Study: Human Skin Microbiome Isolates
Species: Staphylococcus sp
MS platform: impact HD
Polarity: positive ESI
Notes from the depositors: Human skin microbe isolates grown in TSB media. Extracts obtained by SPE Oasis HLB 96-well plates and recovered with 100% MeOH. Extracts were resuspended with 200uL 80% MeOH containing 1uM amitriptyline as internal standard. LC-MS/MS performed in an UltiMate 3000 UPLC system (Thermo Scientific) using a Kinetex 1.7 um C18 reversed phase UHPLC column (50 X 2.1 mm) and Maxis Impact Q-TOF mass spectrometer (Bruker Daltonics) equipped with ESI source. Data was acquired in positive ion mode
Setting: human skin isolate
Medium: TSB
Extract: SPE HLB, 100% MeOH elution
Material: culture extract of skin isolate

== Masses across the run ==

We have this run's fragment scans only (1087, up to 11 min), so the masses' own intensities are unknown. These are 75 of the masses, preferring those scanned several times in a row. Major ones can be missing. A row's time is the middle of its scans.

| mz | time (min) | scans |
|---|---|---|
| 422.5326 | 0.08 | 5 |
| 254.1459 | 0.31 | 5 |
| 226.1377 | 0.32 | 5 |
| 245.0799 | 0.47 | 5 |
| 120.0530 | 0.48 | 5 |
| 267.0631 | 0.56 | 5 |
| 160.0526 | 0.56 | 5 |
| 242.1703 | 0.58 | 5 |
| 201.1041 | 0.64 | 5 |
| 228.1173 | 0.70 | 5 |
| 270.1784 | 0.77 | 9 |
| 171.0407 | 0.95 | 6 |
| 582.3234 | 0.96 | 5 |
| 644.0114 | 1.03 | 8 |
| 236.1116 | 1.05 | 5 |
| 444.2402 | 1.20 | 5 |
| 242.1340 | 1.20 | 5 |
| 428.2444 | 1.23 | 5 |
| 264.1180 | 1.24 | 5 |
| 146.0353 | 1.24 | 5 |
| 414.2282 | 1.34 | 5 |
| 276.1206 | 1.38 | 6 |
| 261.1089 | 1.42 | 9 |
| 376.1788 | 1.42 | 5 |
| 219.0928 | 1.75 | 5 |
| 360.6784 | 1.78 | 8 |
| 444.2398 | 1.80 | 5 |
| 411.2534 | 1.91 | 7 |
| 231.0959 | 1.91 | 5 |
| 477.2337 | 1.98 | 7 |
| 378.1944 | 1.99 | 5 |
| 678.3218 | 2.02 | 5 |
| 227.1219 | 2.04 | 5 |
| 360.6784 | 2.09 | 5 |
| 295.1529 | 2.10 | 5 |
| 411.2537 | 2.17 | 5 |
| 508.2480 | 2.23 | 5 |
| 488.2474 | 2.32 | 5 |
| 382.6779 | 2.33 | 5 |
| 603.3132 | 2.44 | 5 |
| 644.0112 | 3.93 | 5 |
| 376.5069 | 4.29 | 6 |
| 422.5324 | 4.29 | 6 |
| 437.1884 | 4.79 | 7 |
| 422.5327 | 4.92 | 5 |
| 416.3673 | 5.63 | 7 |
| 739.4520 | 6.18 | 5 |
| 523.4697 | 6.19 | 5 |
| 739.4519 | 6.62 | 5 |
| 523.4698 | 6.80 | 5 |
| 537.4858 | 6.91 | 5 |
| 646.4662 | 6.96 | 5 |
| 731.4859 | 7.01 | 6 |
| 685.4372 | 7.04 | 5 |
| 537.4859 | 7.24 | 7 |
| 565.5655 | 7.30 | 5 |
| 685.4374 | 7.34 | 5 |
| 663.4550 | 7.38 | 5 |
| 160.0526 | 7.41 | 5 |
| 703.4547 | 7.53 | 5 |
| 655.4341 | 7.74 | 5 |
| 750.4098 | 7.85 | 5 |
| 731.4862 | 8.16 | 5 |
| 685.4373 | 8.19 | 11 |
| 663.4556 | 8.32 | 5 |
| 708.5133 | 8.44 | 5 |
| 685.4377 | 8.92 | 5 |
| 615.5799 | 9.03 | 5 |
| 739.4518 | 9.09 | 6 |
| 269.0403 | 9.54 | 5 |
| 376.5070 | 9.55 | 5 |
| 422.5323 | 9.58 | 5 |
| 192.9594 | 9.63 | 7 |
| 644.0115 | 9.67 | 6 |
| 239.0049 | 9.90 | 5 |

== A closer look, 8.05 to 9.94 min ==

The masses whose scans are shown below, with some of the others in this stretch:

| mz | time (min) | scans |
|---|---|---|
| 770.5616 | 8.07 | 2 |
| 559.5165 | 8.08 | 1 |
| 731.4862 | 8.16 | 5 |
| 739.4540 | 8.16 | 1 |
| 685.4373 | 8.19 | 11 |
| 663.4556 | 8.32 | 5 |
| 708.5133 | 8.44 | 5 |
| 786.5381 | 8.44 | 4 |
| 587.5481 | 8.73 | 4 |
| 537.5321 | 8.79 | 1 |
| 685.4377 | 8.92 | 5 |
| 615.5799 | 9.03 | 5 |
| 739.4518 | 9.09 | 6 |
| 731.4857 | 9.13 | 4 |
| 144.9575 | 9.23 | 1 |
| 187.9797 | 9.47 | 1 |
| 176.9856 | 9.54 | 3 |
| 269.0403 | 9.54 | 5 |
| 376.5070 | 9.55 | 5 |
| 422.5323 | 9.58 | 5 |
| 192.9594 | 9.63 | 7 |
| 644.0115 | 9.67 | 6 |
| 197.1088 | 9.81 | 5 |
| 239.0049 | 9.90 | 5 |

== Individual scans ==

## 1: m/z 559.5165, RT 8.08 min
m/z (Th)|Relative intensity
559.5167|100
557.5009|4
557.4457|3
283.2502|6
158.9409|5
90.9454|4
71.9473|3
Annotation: Likely inorganic or metal-containing ion.

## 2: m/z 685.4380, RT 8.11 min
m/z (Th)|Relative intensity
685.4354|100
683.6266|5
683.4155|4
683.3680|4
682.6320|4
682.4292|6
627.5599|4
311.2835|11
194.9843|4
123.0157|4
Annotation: Tentative composition C42H63NaO4P+. This ion alone may not settle the call.

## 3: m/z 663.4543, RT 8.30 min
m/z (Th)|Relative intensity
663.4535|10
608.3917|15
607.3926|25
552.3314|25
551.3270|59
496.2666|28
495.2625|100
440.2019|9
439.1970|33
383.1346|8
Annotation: Composition C42H64O4P+; not identified further. A better scan would help confirm this.

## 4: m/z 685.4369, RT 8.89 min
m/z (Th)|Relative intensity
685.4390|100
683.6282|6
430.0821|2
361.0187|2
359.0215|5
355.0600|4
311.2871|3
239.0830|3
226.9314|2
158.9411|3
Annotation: Composition C42H63NaO4P+; not identified further. This ion alone may not settle the call.

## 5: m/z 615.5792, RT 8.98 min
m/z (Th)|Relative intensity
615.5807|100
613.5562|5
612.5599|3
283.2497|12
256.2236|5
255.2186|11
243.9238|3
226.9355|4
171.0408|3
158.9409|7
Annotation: Tentative composition C38H76N2NaO2+. A better scan would help confirm this.

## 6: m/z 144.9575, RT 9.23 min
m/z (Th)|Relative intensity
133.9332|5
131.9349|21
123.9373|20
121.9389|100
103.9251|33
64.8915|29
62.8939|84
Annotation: Likely inorganic or metal-containing ion.

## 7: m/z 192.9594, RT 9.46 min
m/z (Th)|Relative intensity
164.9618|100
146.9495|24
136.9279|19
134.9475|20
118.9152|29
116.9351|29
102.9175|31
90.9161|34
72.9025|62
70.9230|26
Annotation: Likely inorganic or metal-containing ion.

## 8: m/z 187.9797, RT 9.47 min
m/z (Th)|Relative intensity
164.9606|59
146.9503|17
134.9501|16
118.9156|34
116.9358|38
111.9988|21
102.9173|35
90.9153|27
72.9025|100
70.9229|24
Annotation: Likely inorganic or metal-containing ion.

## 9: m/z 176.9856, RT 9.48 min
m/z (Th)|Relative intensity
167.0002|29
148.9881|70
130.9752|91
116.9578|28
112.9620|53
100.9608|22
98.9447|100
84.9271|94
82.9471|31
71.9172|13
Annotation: Likely inorganic or metal-containing ion.

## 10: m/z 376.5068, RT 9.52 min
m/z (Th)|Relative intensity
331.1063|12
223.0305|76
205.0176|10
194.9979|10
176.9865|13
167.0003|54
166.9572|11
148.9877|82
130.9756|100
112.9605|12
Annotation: Likely inorganic or metal-containing ion. A better scan would help confirm this.

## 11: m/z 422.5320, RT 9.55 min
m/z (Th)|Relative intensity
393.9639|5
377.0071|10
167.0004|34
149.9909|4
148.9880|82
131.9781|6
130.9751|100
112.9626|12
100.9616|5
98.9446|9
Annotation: Likely inorganic or metal-containing ion.

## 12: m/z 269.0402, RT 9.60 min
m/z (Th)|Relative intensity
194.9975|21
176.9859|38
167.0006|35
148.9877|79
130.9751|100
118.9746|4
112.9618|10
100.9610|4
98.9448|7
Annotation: Likely inorganic or metal-containing ion.

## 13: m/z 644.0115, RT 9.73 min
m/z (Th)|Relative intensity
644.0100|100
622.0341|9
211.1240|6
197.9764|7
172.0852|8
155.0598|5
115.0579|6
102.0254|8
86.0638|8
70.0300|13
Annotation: Likely inorganic or metal-containing ion. A better scan would help confirm this.

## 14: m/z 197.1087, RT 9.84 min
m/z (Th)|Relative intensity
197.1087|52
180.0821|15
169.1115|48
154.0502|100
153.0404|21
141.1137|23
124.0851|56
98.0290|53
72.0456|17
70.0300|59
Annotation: Likely inorganic or metal-containing ion. A better scan would help confirm this.

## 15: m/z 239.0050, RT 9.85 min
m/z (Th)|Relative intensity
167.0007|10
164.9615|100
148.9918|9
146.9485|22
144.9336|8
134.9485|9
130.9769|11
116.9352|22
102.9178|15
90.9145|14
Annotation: Likely inorganic or metal-containing ion.

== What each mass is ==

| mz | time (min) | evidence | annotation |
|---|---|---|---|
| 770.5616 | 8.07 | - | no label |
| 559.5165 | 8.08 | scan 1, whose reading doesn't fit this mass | no label |
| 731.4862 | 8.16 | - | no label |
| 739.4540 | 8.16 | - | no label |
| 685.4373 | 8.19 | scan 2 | tentatively C42H63NaO4P+ |
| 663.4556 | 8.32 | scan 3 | probably C42H64O4P+ |
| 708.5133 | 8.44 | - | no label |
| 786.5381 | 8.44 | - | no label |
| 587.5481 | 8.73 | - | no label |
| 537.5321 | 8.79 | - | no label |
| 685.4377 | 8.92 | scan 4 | probably C42H63NaO4P+ |
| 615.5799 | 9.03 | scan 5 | tentatively C38H76N2NaO2+ |
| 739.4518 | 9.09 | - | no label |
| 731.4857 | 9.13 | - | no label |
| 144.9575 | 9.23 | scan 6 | probably an inorganic or metal-containing ion |
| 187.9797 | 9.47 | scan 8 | probably an inorganic or metal-containing ion |
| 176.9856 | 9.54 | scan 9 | probably an inorganic or metal-containing ion |
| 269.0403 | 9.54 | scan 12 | probably an inorganic or metal-containing ion |
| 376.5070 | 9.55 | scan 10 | probably an inorganic or metal-containing ion |
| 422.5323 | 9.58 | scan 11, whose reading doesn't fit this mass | no label |
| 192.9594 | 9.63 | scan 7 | probably an inorganic or metal-containing ion |
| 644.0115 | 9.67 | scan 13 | probably an inorganic or metal-containing ion |
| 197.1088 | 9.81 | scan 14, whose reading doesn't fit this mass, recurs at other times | no label (perhaps background, or a peak's tail) |
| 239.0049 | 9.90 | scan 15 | probably an inorganic or metal-containing ion |